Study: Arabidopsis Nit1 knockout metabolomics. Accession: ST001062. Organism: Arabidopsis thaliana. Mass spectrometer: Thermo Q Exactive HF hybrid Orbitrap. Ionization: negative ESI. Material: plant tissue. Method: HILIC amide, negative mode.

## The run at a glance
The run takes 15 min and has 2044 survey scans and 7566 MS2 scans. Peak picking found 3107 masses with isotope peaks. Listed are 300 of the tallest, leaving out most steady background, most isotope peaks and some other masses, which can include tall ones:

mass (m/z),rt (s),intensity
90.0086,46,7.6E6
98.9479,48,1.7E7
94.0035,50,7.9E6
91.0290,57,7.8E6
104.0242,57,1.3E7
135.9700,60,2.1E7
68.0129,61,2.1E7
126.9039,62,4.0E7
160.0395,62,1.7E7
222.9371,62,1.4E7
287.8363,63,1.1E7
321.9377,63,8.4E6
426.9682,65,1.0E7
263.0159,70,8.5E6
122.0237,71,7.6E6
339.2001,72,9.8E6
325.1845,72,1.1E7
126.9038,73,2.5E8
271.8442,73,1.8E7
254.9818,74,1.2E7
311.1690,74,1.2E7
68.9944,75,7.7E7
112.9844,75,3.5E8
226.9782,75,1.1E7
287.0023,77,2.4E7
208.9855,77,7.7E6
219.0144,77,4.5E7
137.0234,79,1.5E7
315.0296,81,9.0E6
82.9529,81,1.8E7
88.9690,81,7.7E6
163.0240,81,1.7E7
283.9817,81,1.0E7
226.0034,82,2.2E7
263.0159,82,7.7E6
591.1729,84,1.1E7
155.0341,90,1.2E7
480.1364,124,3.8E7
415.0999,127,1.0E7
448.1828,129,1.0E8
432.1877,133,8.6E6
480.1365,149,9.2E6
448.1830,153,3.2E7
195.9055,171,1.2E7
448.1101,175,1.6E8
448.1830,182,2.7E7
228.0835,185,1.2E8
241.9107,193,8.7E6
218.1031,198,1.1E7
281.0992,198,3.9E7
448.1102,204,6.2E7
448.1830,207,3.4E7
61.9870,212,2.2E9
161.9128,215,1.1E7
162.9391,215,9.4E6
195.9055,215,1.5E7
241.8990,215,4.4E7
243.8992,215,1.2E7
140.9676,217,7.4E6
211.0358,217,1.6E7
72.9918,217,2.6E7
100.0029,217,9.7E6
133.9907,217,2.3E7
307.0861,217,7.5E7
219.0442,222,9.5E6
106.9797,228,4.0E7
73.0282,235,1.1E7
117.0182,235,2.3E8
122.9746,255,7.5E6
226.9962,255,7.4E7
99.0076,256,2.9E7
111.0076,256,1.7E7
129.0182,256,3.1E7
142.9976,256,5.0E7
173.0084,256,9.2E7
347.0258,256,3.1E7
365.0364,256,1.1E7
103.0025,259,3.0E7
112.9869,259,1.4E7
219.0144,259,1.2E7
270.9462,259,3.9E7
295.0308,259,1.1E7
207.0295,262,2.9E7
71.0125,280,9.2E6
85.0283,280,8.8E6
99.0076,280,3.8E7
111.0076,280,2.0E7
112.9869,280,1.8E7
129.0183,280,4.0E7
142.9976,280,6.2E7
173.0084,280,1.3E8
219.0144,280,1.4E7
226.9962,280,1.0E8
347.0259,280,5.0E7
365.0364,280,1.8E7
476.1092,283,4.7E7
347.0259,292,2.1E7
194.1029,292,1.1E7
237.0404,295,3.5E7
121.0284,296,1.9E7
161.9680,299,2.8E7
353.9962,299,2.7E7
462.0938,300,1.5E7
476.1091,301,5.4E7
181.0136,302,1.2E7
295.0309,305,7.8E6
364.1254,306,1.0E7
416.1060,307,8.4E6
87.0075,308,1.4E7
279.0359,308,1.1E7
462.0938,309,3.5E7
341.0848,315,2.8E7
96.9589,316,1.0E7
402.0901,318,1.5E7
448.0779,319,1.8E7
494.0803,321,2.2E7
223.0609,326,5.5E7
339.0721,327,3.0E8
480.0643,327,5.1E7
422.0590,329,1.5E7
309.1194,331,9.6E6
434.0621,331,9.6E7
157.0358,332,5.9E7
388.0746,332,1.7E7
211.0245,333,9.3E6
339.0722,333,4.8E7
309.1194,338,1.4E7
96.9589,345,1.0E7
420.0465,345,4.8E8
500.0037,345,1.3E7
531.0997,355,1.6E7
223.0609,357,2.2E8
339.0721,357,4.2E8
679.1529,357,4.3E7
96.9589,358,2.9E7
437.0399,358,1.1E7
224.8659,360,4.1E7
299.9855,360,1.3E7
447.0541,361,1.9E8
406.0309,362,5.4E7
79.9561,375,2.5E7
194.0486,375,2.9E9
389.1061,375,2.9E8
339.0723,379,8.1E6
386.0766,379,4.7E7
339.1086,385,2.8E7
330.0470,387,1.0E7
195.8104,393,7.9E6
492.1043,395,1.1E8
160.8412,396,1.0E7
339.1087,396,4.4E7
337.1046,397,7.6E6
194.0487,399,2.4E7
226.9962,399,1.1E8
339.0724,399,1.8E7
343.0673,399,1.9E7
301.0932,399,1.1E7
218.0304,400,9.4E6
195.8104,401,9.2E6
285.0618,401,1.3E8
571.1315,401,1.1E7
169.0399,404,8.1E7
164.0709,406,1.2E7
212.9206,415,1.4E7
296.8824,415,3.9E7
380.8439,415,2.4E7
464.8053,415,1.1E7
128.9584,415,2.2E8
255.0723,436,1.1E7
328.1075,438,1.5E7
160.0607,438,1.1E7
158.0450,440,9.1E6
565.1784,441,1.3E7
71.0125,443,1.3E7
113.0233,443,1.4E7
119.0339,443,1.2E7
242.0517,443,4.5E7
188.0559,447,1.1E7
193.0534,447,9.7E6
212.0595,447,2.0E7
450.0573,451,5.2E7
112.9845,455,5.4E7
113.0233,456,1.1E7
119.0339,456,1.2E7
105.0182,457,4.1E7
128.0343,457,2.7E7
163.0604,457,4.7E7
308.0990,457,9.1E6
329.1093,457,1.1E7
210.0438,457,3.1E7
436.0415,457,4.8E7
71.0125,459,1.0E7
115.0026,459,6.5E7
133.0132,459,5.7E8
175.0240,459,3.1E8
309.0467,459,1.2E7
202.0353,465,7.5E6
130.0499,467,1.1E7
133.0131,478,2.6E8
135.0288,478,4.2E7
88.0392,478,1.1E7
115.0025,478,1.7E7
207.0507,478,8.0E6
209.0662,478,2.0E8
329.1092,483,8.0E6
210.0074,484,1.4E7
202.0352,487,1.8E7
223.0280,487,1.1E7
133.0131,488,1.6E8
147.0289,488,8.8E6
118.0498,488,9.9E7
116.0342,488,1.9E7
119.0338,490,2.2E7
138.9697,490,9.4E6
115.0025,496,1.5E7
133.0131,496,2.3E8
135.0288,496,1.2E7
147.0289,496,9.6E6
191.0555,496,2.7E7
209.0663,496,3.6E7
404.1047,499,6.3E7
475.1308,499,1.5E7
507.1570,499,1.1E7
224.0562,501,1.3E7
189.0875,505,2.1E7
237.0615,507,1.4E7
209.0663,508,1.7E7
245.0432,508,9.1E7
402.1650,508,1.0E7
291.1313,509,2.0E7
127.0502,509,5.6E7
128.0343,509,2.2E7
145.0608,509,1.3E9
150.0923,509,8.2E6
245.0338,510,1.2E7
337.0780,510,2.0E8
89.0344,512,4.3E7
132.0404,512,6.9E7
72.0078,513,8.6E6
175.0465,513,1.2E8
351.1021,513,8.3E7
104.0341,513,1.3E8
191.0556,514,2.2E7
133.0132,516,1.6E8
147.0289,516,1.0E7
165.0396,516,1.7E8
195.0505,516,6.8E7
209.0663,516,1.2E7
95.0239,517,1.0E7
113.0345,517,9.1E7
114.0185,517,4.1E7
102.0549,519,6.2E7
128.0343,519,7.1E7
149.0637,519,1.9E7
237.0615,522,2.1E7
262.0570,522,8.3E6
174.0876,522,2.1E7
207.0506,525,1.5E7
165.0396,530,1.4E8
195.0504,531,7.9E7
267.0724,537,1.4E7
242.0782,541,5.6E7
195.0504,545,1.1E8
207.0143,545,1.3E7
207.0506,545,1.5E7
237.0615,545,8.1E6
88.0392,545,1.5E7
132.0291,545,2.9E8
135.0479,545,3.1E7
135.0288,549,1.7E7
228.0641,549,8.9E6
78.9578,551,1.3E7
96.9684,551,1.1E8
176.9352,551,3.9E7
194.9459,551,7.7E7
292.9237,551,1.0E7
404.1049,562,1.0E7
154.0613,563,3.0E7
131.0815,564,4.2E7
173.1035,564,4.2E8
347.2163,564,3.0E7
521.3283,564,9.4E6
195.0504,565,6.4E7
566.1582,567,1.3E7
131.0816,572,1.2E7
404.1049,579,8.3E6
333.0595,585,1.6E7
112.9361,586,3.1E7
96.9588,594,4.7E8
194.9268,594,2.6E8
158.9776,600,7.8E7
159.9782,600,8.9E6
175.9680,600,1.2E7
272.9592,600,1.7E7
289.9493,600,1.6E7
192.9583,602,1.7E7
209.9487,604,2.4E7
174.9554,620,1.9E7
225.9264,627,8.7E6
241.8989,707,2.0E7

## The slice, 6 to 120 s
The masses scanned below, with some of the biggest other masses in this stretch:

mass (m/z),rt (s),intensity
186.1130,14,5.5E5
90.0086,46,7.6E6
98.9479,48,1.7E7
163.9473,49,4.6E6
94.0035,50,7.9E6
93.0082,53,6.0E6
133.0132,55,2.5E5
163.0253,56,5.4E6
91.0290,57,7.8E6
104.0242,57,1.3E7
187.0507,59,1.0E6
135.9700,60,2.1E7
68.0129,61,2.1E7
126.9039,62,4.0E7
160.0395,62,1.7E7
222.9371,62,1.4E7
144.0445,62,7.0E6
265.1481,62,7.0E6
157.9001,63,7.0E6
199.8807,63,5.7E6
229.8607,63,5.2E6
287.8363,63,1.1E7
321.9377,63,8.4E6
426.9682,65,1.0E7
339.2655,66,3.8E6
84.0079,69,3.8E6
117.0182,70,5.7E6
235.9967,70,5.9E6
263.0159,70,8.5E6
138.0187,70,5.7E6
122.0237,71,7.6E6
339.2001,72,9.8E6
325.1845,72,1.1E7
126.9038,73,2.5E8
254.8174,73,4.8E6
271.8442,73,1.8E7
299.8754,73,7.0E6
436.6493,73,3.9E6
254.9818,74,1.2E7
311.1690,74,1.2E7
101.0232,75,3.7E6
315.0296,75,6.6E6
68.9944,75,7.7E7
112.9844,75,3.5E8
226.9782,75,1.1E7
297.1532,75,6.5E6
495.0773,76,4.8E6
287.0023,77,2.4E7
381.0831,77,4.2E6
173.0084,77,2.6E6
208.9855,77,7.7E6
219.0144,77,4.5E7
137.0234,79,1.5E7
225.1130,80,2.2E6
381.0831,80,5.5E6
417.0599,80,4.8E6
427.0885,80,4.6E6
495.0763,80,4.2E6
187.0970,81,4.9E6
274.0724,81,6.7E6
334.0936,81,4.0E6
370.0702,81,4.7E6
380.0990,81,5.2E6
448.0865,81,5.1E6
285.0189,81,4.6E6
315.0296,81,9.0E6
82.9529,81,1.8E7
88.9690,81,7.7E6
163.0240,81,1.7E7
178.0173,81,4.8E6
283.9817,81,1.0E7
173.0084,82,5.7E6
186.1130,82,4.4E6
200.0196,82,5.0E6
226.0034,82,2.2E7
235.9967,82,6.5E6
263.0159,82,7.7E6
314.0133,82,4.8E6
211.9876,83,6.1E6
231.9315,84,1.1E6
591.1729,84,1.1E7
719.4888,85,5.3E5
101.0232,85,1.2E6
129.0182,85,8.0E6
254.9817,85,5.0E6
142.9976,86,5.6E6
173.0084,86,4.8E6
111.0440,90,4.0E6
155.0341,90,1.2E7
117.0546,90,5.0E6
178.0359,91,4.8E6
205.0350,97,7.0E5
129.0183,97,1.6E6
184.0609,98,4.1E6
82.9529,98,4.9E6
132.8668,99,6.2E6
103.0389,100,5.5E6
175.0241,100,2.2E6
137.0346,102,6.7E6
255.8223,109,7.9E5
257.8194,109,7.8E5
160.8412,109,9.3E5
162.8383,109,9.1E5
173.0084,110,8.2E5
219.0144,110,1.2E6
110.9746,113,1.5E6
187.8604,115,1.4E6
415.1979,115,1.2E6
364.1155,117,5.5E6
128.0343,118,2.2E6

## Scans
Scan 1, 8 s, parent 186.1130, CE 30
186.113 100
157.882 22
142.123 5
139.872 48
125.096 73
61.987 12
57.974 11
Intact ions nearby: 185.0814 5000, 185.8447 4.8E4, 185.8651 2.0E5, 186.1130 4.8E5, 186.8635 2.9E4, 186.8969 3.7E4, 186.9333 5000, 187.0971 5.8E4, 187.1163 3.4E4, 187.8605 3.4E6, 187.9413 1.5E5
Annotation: The ion is C9H16NO3-.
Annotated peaks:
125.096 C8H13O- loss of CH3NO2
142.123 C8H16NO- loss of CO2
186.113 C9H16NO3- (precursor)

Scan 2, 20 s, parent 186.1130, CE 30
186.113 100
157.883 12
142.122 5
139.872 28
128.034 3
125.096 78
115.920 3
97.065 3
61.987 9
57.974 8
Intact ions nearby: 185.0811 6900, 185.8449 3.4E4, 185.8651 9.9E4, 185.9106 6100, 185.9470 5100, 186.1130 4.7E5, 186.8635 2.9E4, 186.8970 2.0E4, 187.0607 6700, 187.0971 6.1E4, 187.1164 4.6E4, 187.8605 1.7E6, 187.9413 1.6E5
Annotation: The ion is C9H16NO3-.
Annotated peaks:
125.096 C8H13O- loss of CH3NO2
142.122 C8H16NO- loss of CO2
186.113 C9H16NO3- (precursor)

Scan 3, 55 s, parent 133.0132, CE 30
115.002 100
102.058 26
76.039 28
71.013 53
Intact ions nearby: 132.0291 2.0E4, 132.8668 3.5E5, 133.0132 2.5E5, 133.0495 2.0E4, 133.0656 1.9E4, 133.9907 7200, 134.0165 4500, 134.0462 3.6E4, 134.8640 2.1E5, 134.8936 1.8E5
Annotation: The ion is C4H5O5-.
Annotated peaks:
71.013 C3H3O2- loss of CH2O3
115.002 C4H3O4- loss of H2O

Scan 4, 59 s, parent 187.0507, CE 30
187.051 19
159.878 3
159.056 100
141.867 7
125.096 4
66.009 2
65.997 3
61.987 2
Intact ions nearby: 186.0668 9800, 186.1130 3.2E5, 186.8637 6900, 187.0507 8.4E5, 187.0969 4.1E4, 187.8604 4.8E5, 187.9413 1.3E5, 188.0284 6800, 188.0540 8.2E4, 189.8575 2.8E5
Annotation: Tentative composition C10H7N2O2-.
Annotated peaks:
159.056 C9H7N2O- loss of CO
187.051 C10H7N2O2- (precursor)

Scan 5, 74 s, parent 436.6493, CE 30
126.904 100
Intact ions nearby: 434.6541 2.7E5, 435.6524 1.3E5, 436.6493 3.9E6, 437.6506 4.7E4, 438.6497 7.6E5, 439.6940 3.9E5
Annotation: Reads as inorganic or metal-containing ion.

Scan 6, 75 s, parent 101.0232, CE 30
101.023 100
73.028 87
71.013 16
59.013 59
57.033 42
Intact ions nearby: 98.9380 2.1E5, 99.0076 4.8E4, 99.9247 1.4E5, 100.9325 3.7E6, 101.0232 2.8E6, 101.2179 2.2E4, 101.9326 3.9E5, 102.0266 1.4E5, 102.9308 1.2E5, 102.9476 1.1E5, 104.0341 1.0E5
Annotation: The ion is C4H5O3-.
Annotated peaks:
57.033 C3H5O- loss of CO2
59.013 C2H3O2- loss of C2H2O
71.013 C3H3O2- loss of CH2O
73.028 C3H5O2- loss of CO
101.023 C4H5O3- (precursor)

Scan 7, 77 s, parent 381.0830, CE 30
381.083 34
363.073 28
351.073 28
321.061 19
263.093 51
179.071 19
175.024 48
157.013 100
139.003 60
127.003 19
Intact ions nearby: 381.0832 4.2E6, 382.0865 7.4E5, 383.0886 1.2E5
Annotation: The ion is C17H17O10-.
Annotated peaks:
127.003 C5H3O4-
157.013 C6H5O5-
175.024 C6H7O6-
179.071 C10H11O3-
381.083 C17H17O10- (precursor)

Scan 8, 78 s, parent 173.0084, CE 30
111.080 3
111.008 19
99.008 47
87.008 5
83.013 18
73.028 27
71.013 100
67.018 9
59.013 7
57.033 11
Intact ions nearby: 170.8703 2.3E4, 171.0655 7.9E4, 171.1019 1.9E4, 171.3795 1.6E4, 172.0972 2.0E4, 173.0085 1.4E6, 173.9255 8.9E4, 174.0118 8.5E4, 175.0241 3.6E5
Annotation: C6H5O6-; most likely C6H6O6 as [M-H]-. No structure assigned.
Annotated peaks:
57.033 C3H5O-
59.013 C2H3O2-
67.018 C4H3O-
71.013 C3H3O2-
73.028 C3H5O2- loss of C3O4
83.013 C4H3O2- loss of C2H2O4
87.008 C3H3O3- loss of C3H2O3
99.008 C4H3O3- loss of C2H2O3
111.008 C5H3O3- loss of CH2O3

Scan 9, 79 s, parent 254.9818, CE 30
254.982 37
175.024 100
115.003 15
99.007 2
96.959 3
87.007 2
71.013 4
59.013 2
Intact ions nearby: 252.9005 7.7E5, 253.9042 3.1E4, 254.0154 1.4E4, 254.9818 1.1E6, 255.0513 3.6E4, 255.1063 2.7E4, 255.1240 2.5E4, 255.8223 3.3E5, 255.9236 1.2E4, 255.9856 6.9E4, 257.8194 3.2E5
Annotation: C6H7O9S-; most likely C6H8O9S as [M-H]-. No structure assigned.
Ranked candidates for C6H8O9S [M-H]-:
0.26 ascorbic acid 2-sulfate, O=C1OC(C(O)CO)C(O)=C1OS(=O)(=O)O
0.08 Ascorbic acid 3-sulfate, O=C1OC(C(O)CO)C(OS(=O)(=O)O)=C1O
0.66 none of these
Annotated peaks:
71.013 C3H3O2-
115.003 C4H3O4-
175.024 C6H7O6- loss of SO3
254.982 C6H7O9S- (precursor)

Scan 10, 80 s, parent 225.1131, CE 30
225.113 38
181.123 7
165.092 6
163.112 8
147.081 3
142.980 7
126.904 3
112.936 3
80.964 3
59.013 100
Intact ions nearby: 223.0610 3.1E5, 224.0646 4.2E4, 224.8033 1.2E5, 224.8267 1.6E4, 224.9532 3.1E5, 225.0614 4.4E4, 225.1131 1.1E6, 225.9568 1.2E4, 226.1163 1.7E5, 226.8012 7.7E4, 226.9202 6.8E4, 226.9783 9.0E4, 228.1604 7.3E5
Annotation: C12H17O4-; most likely C12H18O4 as [M-H]-. No structure assigned.
Ranked candidates for C12H18O4 [M-H]-:
0.41 12-hydroxyjasmonic acid, O=C(O)CC1CCC(=O)C1CC=CCCO
0.06 4'-hydroxyjasmonic acid, CC(O)C=CCC1C(=O)CCC1CC(=O)O
0.53 none of these
Annotated peaks:
59.013 C2H3O2-
163.112 C11H15O- loss of CH2O3
165.092 C10H13O2- loss of C2H4O2
181.123 C11H17O2- loss of CO2
225.113 C12H17O4- (precursor)

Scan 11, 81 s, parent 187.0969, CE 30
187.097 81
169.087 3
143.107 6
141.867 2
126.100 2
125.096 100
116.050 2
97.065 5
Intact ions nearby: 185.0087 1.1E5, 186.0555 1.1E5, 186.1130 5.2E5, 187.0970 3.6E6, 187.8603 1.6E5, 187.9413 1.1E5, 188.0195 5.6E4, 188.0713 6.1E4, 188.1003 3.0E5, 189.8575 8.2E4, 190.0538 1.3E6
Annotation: C9H15O4-; most likely C9H16O4 as [M-H]-. No structure assigned.
Ranked candidates for C9H16O4 [M-H]-:
0.29 Azelaic acid, O=C(O)CCCCCCCC(=O)O
0.71 none of these
Annotated peaks:
97.065 C6H9O- loss of C3H6O3
125.096 C8H13O- loss of CH2O3
143.107 C8H15O2- loss of CO2
187.097 C9H15O4- (precursor)

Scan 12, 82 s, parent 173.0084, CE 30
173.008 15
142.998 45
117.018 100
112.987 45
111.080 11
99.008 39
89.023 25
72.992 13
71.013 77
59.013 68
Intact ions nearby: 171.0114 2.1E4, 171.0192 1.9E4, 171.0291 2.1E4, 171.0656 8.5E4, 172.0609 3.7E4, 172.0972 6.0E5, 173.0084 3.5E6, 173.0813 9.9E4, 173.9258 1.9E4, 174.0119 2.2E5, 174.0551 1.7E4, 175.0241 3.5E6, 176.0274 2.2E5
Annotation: The ion is C6H5O6-.
Annotated peaks:
59.013 C2H3O2-
71.013 C3H3O2-
72.992 C2HO3-
89.023 C3H5O3- loss of C3O3
99.008 C4H3O3- loss of C2H2O3
112.987 C4HO4- loss of C2H4O2
117.018 C4H5O4- loss of C2O2
142.998 C5H3O5- loss of CH2O
173.008 C6H5O6- (precursor)

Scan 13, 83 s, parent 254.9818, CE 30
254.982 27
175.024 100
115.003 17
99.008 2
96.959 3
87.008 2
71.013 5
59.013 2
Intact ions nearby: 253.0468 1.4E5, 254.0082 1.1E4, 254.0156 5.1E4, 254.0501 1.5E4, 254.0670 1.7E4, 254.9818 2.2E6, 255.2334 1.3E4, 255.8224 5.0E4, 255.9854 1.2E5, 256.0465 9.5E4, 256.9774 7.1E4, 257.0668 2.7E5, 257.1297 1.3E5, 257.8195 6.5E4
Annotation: C6H7O9S-; most likely C6H8O9S as [M-H]-. No structure assigned.
Ranked candidates for C6H8O9S [M-H]-:
0.26 ascorbic acid 2-sulfate, O=C1OC(C(O)CO)C(O)=C1OS(=O)(=O)O
0.08 Ascorbic acid 3-sulfate, O=C1OC(C(O)CO)C(OS(=O)(=O)O)=C1O
0.66 none of these
Annotated peaks:
71.013 C3H3O2-
115.003 C4H3O4-
175.024 C6H7O6- loss of SO3
254.982 C6H7O9S- (precursor)

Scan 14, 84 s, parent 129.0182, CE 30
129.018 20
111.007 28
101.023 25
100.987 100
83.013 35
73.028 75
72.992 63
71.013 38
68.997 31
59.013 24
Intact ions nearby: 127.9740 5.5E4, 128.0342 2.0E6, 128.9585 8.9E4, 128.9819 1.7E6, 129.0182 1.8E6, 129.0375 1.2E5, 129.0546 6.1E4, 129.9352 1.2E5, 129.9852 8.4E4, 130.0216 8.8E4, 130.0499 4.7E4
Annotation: The ion is C5H5O4-.
Annotated peaks:
59.013 C2H3O2- loss of C3H2O2
68.997 C3HO2- loss of C2H4O2
71.013 C3H3O2- loss of C2H2O2
72.992 C2HO3- loss of C3H4O
73.028 C3H5O2- loss of C2O2
83.013 C4H3O2- loss of CH2O2
100.987 C3HO4- loss of C2H4
101.023 C4H5O3- loss of CO
111.007 C5H3O3- loss of H2O
129.018 C5H5O4- (precursor)

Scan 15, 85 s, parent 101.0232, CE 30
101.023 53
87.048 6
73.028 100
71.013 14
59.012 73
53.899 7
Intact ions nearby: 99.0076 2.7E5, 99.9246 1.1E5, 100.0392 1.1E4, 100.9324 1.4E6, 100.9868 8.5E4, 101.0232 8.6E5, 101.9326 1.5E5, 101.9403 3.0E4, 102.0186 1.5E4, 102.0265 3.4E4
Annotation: The ion is C4H5O3-.
Annotated peaks:
59.012 C2H3O2- loss of C2H2O
71.013 C3H3O2- loss of CH2O
73.028 C3H5O2- loss of CO
101.023 C4H5O3- (precursor)

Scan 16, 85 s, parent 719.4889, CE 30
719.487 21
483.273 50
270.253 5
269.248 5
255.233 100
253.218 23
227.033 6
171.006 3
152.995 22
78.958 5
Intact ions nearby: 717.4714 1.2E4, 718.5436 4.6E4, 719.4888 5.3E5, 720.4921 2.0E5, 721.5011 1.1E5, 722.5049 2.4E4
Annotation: The fragments point to phosphatidylglycerol (or its isomer BMP): PG 16:0_16:1, C38H73O10P, [M-H]-.
Annotated peaks:
78.958 O3P-
152.995 C3H6O5P-
227.033 C13H7O4-
269.248 C17H33O2-
719.487 C38H72O10P- (precursor)

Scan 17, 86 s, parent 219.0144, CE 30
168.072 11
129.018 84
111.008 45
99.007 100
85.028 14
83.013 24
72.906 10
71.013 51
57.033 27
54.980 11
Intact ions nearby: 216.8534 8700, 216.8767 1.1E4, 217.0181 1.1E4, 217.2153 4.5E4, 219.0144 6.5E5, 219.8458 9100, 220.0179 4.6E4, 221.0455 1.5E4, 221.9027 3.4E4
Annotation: The ion is C7H7O8-.
Annotated peaks:
57.033 C3H5O-
71.013 C3H3O2-
83.013 C4H3O2-
85.028 C4H5O2-
99.007 C4H3O3-
111.008 C5H3O3-
129.018 C5H5O4- loss of C2H2O4

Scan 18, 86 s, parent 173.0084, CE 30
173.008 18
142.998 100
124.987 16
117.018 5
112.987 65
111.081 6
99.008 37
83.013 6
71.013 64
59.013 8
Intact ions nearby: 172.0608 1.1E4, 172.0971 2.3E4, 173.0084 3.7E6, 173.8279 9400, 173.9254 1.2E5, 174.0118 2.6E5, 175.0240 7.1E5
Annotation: [M-H]- of Dehydroascorbic acid (C6H6O6); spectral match. OC(CO)C1OC(=O)C(=O)C1=O. (Lactones).
Annotated peaks:
59.013 C2H3O2- acetate or sugar cross-ring ion
71.013 C3H3O2-
83.013 C4H3O2- loss of C2H2O4
99.008 C4H3O3- loss of C2H2O3
112.987 C4HO4- loss of C2H4O2
142.998 C5H3O5- loss of CH2O
173.008 C6H5O6- (precursor)

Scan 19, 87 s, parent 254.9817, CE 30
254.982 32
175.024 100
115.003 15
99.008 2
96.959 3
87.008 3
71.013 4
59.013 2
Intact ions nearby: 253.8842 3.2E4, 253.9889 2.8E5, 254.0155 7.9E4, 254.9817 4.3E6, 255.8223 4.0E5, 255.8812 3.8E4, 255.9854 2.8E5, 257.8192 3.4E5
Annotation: C6H7O9S-; most likely C6H8O9S as [M-H]-. No structure assigned.
Ranked candidates for C6H8O9S [M-H]-:
0.26 ascorbic acid 2-sulfate, O=C1OC(C(O)CO)C(O)=C1OS(=O)(=O)O
0.08 Ascorbic acid 3-sulfate, O=C1OC(C(O)CO)C(OS(=O)(=O)O)=C1O
0.66 none of these
Annotated peaks:
71.013 C3H3O2-
115.003 C4H3O4-
175.024 C6H7O6- loss of SO3
254.982 C6H7O9S- (precursor)

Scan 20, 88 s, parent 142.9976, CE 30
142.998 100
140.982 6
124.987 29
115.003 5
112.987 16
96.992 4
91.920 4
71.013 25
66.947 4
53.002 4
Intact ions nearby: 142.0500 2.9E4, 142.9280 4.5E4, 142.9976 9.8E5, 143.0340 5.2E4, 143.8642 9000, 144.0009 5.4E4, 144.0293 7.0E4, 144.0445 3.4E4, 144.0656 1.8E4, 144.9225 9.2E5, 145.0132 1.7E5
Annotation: The ion is C5H3O5-. May be an in-source fragment.
Annotated peaks:
53.002 C3HO- loss of C2H2O4
71.013 C3H3O2- loss of C2O3
96.992 C4HO3- loss of CH2O2
112.987 C4HO4- loss of CH2O
115.003 C4H3O4- loss of CO
142.998 C5H3O5- (precursor)

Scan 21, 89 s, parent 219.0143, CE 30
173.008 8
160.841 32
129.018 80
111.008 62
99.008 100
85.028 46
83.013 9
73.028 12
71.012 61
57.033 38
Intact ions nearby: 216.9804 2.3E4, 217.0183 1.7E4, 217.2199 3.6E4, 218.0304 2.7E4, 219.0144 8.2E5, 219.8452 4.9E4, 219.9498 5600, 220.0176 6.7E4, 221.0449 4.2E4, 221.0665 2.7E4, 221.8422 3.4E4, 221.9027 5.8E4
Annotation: The ion is C7H7O8-.
Annotated peaks:
57.033 C3H5O-
71.012 C3H3O2-
73.028 C3H5O2-
83.013 C4H3O2-
85.028 C4H5O2-
99.008 C4H3O3-
111.008 C5H3O3-
129.018 C5H5O4- loss of C2H2O4
173.008 C6H5O6- loss of CH2O2

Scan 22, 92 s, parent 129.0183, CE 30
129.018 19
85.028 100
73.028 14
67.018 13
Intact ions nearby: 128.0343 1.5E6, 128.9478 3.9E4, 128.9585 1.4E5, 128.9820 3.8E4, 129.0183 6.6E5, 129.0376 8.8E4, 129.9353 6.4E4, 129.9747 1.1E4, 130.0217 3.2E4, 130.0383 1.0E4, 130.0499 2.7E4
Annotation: The ion is C5H5O4-.
Annotated peaks:
67.018 C4H3O- loss of CH2O3
73.028 C3H5O2- loss of C2O2
85.028 C4H5O2- loss of CO2
129.018 C5H5O4- (precursor)

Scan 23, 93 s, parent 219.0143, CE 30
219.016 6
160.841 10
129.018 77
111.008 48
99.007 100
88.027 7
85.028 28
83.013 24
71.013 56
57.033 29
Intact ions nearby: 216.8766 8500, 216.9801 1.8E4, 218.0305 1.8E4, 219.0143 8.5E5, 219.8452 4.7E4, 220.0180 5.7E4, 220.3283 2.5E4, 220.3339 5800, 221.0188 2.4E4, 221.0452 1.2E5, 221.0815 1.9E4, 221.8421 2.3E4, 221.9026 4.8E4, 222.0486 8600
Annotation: The ion is C7H7O8-.
Annotated peaks:
57.033 C3H5O-
71.013 C3H3O2-
83.013 C4H3O2-
85.028 C4H5O2-
99.007 C4H3O3-
111.008 C5H3O3-
129.018 C5H5O4- loss of C2H2O4

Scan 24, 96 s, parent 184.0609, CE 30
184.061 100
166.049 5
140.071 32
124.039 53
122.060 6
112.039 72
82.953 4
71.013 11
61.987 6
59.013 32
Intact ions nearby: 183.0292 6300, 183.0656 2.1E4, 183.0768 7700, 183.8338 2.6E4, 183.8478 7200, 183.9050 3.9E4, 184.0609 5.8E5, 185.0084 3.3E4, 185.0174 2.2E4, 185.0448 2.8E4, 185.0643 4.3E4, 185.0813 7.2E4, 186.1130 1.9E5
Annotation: The ion is C8H10NO4-.
Annotated peaks:
59.013 C2H3O2-
71.013 C3H3O2-
112.039 C5H6NO2- loss of C3H4O2
122.060 C7H8NO- loss of CH2O3
124.039 C6H6NO2- loss of C2H4O2
140.071 C7H10NO2- loss of CO2
166.049 C8H8NO3- loss of H2O
184.061 C8H10NO4- (precursor)

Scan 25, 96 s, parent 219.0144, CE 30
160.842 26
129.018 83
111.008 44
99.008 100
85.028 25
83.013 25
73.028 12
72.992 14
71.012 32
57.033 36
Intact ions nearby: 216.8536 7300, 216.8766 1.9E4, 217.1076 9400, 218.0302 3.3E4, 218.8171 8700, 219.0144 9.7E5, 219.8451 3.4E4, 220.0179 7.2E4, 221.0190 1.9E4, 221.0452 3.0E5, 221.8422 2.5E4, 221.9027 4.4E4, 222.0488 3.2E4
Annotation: The ion is C7H7O8-.
Annotated peaks:
57.033 C3H5O-
71.012 C3H3O2-
72.992 C2HO3-
73.028 C3H5O2-
83.013 C4H3O2-
85.028 C4H5O2-
99.008 C4H3O3-
111.008 C5H3O3-
129.018 C5H5O4- loss of C2H2O4

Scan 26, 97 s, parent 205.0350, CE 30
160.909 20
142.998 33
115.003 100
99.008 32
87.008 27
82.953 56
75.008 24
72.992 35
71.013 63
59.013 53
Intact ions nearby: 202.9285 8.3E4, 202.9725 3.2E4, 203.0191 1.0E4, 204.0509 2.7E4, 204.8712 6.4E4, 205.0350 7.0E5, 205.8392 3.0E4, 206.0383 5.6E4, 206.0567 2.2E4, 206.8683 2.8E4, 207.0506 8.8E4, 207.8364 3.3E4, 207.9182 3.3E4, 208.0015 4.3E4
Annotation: The ion is C7H9O7-.
Annotated peaks:
59.013 C2H3O2-
71.013 C3H3O2-
72.992 C2HO3-
75.008 C2H3O3-
87.008 C3H3O3-
99.008 C4H3O3-
115.003 C4H3O4- loss of C3H6O3
142.998 C5H3O5- loss of C2H6O2

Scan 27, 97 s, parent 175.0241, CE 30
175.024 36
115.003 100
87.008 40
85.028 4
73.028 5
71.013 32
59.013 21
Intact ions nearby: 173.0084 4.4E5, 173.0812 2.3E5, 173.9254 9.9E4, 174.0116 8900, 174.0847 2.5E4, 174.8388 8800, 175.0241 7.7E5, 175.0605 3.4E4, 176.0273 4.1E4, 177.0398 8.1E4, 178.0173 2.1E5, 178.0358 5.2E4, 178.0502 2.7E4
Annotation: Level 2: Ascorbic acid | C6H8O6 | [M-H]- | O=C1OC(C(O)CO)C(O)=C1O The isomer OCC(O)c1oc(O)c(O)c1O fits about as well. Belongs to Organoheterocyclic compounds > Dihydrofurans.
Annotated peaks:
59.013 C2H3O2-
71.013 C3H3O2-
73.028 C3H5O2-
85.028 C4H5O2- loss of C2H2O4
87.008 C3H3O3- loss of C3H4O3
115.003 C4H3O4- loss of C2H4O2
175.024 C6H7O6- (precursor)

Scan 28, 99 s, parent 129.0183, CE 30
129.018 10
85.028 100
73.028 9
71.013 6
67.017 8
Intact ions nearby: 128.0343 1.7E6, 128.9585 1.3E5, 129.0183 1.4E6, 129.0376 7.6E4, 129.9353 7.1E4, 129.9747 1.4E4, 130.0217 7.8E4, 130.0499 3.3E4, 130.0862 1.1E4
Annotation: The ion is C5H5O4-.
Annotated peaks:
67.017 C4H3O- loss of CH2O3
71.013 C3H3O2- loss of C2H2O2
73.028 C3H5O2- loss of C2O2
85.028 C4H5O2- loss of CO2
129.018 C5H5O4- (precursor)

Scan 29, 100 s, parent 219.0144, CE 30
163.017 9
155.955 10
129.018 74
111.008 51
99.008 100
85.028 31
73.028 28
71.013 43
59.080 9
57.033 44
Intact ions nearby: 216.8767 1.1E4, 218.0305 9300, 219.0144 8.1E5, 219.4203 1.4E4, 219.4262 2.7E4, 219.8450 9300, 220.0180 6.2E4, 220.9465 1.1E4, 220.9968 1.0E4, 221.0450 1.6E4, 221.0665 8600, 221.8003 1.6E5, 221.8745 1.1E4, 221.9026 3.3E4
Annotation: The ion is C7H7O8-.
Annotated peaks:
57.033 C3H5O-
71.013 C3H3O2-
73.028 C3H5O2-
85.028 C4H5O2-
99.008 C4H3O3-
111.008 C5H3O3-
129.018 C5H5O4- loss of C2H2O4

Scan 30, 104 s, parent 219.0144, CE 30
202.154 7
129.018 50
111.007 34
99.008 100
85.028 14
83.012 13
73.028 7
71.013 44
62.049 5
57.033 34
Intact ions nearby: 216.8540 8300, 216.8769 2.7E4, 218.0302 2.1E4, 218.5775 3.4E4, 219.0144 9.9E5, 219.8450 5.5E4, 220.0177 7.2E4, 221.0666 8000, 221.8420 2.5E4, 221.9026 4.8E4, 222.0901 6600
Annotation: The ion is C7H7O8-.
Annotated peaks:
57.033 C3H5O-
71.013 C3H3O2-
73.028 C3H5O2-
83.012 C4H3O2-
85.028 C4H5O2-
99.008 C4H3O3-
111.007 C5H3O3-
129.018 C5H5O4- loss of C2H2O4

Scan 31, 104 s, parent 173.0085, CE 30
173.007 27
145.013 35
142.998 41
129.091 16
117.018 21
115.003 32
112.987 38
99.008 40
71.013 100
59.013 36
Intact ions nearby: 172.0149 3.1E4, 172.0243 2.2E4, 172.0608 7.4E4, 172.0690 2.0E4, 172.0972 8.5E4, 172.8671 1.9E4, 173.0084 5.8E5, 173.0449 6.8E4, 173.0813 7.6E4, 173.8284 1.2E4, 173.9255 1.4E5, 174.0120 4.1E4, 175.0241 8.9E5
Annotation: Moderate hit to Dehydroascorbic acid, O=C1OC(C(O)CO)C(=O)C1=O; C6H6O6 as [M-H]-. The formula is firmer than the structure.
Annotated peaks:
59.013 C2H3O2-
71.013 C3H3O2-
99.008 C4H3O3- loss of C2H2O3
112.987 C4HO4- loss of C2H4O2
115.003 C4H3O4- loss of C2H2O2
142.998 C5H3O5- loss of CH2O
173.007 C6H5O6- (precursor)

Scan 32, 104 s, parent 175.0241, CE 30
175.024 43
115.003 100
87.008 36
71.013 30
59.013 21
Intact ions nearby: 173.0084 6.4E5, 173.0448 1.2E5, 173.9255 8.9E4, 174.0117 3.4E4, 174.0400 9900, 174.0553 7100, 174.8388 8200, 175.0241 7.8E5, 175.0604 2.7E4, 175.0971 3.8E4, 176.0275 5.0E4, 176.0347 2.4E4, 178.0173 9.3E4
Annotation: C6H8O6, seen as [M-H]-. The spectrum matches Ascorbic acid, OC1=C(O)C(=O)OC1C(O)CO (MSI level 2). Could also be OCC(O)c1oc(O)c(O)c1O.
Annotated peaks:
59.013 C2H3O2-
71.013 C3H3O2-
87.008 C3H3O3- loss of C3H4O3
115.003 C4H3O4- loss of C2H4O2
175.024 C6H7O6- (precursor)

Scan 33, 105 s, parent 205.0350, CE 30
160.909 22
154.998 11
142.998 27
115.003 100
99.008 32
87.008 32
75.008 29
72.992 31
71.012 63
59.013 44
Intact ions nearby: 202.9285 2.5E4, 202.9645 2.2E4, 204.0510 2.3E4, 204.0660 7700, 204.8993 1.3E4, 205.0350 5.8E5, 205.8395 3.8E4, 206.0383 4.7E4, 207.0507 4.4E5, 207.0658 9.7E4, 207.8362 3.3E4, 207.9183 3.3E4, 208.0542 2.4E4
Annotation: The ion is C7H9O7-.
Annotated peaks:
59.013 C2H3O2-
71.012 C3H3O2-
72.992 C2HO3-
75.008 C2H3O3-
87.008 C3H3O3-
99.008 C4H3O3-
115.003 C4H3O4- loss of C3H6O3
142.998 C5H3O5- loss of C2H6O2

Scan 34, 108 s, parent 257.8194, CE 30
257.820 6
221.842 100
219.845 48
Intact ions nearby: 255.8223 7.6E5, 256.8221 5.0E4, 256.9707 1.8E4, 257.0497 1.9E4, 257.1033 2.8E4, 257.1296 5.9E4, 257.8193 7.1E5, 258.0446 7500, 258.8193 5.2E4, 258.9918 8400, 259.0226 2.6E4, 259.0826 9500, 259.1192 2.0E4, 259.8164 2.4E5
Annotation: Reads as inorganic or metal-containing ion. A better scan would help confirm this.

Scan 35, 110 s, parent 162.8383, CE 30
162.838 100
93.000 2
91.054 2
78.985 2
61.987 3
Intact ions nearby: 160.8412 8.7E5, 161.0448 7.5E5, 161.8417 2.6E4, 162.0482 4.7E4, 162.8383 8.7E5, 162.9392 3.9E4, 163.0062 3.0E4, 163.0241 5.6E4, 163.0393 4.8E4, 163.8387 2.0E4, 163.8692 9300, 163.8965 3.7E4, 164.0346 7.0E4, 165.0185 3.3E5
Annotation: Reads as inorganic or metal-containing ion.

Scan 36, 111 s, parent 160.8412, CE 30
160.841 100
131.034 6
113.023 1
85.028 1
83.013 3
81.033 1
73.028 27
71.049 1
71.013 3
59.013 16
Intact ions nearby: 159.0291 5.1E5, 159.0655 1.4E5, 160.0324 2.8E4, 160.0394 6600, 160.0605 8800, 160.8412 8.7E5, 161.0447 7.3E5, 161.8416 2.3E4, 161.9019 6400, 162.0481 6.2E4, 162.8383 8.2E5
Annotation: Not annotated.

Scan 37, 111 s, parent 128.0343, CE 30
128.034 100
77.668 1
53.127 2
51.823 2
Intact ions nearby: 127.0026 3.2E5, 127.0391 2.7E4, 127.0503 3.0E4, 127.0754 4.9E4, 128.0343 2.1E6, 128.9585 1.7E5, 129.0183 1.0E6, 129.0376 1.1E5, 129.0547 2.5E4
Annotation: The ion is C5H6NO3-. A better scan would help confirm this.

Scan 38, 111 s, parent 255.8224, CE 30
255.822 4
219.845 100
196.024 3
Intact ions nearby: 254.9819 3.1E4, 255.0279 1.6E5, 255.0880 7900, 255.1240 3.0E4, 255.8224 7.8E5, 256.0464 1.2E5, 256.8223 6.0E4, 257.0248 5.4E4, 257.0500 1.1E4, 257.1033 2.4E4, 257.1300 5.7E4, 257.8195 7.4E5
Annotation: Reads as inorganic or metal-containing ion.

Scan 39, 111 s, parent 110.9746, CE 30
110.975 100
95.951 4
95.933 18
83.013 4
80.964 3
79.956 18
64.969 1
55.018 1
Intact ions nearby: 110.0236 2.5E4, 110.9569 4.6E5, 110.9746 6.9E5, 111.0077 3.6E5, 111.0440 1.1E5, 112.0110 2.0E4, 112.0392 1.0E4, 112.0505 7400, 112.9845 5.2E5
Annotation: Reads as inorganic or metal-containing ion. The spectrum may be mixed.

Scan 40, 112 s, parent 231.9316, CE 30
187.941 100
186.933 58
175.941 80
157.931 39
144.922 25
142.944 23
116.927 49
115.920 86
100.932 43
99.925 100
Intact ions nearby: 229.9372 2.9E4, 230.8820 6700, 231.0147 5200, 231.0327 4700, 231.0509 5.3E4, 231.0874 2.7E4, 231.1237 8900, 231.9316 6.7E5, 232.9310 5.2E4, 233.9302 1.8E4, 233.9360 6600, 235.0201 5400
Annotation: Reads as inorganic or metal-containing ion.

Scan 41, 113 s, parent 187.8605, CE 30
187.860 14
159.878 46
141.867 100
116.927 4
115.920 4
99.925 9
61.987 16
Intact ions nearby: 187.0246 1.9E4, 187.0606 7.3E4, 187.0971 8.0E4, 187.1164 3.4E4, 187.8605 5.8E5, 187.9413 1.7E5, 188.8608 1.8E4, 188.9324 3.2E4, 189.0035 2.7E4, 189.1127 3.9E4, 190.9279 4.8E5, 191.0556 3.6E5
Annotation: Reads as inorganic or metal-containing ion.

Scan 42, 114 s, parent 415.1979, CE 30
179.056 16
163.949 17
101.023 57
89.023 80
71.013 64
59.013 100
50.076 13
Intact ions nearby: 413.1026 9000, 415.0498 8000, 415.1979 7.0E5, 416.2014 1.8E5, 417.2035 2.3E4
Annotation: The ion is C20H31O9-.
Annotated peaks:
59.013 C2H3O2-
71.013 C3H3O2-
89.023 C3H5O3-
101.023 C4H5O3-

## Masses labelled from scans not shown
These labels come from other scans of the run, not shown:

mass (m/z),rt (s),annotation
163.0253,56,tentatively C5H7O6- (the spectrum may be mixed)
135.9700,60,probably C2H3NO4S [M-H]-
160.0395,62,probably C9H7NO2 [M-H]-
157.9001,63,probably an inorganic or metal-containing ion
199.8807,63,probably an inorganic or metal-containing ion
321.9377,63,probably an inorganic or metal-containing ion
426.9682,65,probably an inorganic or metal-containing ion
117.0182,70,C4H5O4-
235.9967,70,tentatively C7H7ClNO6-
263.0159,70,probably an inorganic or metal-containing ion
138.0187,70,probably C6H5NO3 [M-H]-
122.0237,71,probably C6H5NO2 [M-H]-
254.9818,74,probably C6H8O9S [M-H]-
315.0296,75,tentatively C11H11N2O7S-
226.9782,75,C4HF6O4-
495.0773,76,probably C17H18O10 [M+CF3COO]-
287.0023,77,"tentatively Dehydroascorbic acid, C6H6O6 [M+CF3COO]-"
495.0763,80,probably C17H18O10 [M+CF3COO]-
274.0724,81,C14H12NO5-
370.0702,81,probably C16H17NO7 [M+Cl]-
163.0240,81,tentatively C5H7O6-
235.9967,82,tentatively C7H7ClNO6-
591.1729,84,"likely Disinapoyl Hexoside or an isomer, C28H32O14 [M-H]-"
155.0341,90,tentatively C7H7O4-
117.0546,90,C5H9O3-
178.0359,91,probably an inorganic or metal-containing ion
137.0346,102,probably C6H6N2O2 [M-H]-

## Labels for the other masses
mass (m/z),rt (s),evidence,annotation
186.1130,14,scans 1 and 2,C9H16NO3-
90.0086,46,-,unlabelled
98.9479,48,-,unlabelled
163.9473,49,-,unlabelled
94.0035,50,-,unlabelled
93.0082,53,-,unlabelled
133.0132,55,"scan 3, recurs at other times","C4H5O5- (perhaps background, or a peak's tail)"
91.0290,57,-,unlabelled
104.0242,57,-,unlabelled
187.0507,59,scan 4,tentatively C10H7N2O2-
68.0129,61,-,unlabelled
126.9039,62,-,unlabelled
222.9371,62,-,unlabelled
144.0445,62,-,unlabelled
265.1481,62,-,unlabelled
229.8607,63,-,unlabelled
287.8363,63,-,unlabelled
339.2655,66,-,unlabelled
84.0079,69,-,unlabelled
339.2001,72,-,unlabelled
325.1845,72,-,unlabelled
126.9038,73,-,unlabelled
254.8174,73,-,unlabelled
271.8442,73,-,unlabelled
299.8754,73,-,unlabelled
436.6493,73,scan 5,probably an inorganic or metal-containing ion
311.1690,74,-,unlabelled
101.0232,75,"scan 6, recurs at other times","C4H5O3- (perhaps background, or a peak's tail)"
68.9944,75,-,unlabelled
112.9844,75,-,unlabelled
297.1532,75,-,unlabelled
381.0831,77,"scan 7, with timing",probably [M-H]- of the molecule that gives 495.0773 (C17H18O10)
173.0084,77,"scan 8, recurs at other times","probably C6H6O6 [M-H]- (perhaps background, or a peak's tail)"
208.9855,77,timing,probably [M+Cl]- of the molecule that gives 287.0023 (tentatively Dehydroascorbic acid)
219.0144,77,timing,probably [M+HCOO]- of the molecule that gives 287.0023 (tentatively Dehydroascorbic acid)
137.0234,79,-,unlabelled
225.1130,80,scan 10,probably C12H18O4 [M-H]-
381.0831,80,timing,probably [M-H]- of the molecule that gives 495.0763 (C17H18O10)
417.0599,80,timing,probably [M+Cl]- of the molecule that gives 495.0763 (C17H18O10)
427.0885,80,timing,probably [M+HCOO]- of the molecule that gives 495.0763 (C17H18O10)
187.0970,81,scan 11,probably C9H16O4 [M-H]-
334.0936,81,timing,probably [M-H]- of the molecule that gives 370.0702 (C16H17NO7)
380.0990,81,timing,probably [M+HCOO]- of the molecule that gives 370.0702 (C16H17NO7)
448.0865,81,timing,probably [M+CF3COO]- of the molecule that gives 370.0702 (C16H17NO7)
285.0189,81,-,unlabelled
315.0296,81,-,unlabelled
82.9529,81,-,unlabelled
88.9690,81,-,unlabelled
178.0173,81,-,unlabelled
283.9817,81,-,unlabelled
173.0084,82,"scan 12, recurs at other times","C6H5O6- (perhaps background, or a peak's tail)"
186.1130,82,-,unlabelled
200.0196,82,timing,probably [M-H]- of the molecule that gives 235.9967 (tentatively C7H7NO6)
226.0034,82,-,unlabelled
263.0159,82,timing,probably [M+NO3]- of the molecule that gives 235.9967 (tentatively C7H7NO6)
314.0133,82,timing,probably [M+CF3COO]- of the molecule that gives 235.9967 (tentatively C7H7NO6)
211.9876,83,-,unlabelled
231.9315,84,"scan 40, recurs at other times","probably an inorganic or metal-containing ion (perhaps background, or a peak's tail)"
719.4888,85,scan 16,"PG 16:0_16:1 or its isomer BMP, C38H73O10P [M-H]-"
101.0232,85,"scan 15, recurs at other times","C4H5O3- (perhaps background, or a peak's tail)"
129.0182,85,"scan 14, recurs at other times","C5H5O4- (perhaps background, or a peak's tail)"
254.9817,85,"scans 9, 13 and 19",probably C6H8O9S [M-H]-
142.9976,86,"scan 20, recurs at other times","C5H3O5- (perhaps background, or a peak's tail)"
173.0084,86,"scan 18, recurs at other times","putatively Dehydroascorbic acid, C6H6O6 [M-H]- (perhaps background, or a peak's tail)"
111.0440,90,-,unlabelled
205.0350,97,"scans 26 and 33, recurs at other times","C7H9O7- (perhaps background, or a peak's tail)"
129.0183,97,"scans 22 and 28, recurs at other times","C5H5O4- (perhaps background, or a peak's tail)"
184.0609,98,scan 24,C8H10NO4-
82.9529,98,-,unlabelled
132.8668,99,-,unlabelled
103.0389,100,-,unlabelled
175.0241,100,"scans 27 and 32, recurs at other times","putatively Ascorbic acid or an isomer, C6H8O6 [M-H]- (perhaps background, or a peak's tail)"
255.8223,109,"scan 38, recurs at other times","probably an inorganic or metal-containing ion (perhaps background, or a peak's tail)"
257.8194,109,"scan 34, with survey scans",probably an isotope peak of 255.8223
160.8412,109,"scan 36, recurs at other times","unlabelled (perhaps background, or a peak's tail)"
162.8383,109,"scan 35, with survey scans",probably an isotope peak of 160.8412
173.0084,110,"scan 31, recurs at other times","tentatively Dehydroascorbic acid or an isomer, C6H6O6 [M-H]- (perhaps background, or a peak's tail)"
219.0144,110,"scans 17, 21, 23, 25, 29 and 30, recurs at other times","C7H7O8- (perhaps background, or a peak's tail)"
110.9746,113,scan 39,probably an inorganic or metal-containing ion
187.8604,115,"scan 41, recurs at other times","probably an inorganic or metal-containing ion (perhaps background, or a peak's tail)"
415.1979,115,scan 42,C20H31O9-
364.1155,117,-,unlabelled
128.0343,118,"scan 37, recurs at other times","probably C5H6NO3- (perhaps background, or a peak's tail)"

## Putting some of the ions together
- At 76 s, 2 masses probably come from one molecule, C17H18O10: 495.0773 [M+CF3COO]- and 381.0831 [M-H]-.
- At 77 s, 3 masses probably come from one molecule, tentatively Dehydroascorbic acid (C6H6O6): 287.0023 [M+CF3COO]-, 219.0144 [M+HCOO]- and 208.9855 [M+Cl]-.
- At 80 s, 4 masses probably come from one molecule, C17H18O10: 495.0763 [M+CF3COO]-, 381.0831 [M-H]-, 427.0885 [M+HCOO]- and 417.0599 [M+Cl]-.
- At 81 s, 4 masses probably come from one molecule, C16H17NO7: 370.0702 [M+Cl]-, 334.0936 [M-H]-, 380.0990 [M+HCOO]- and 448.0865 [M+CF3COO]-.
- At 82 s, 4 masses probably come from one molecule, C7H7NO6: 235.9967 [M+Cl]-, 200.0196 [M-H]-, 263.0159 [M+NO3]- and 314.0133 [M+CF3COO]-.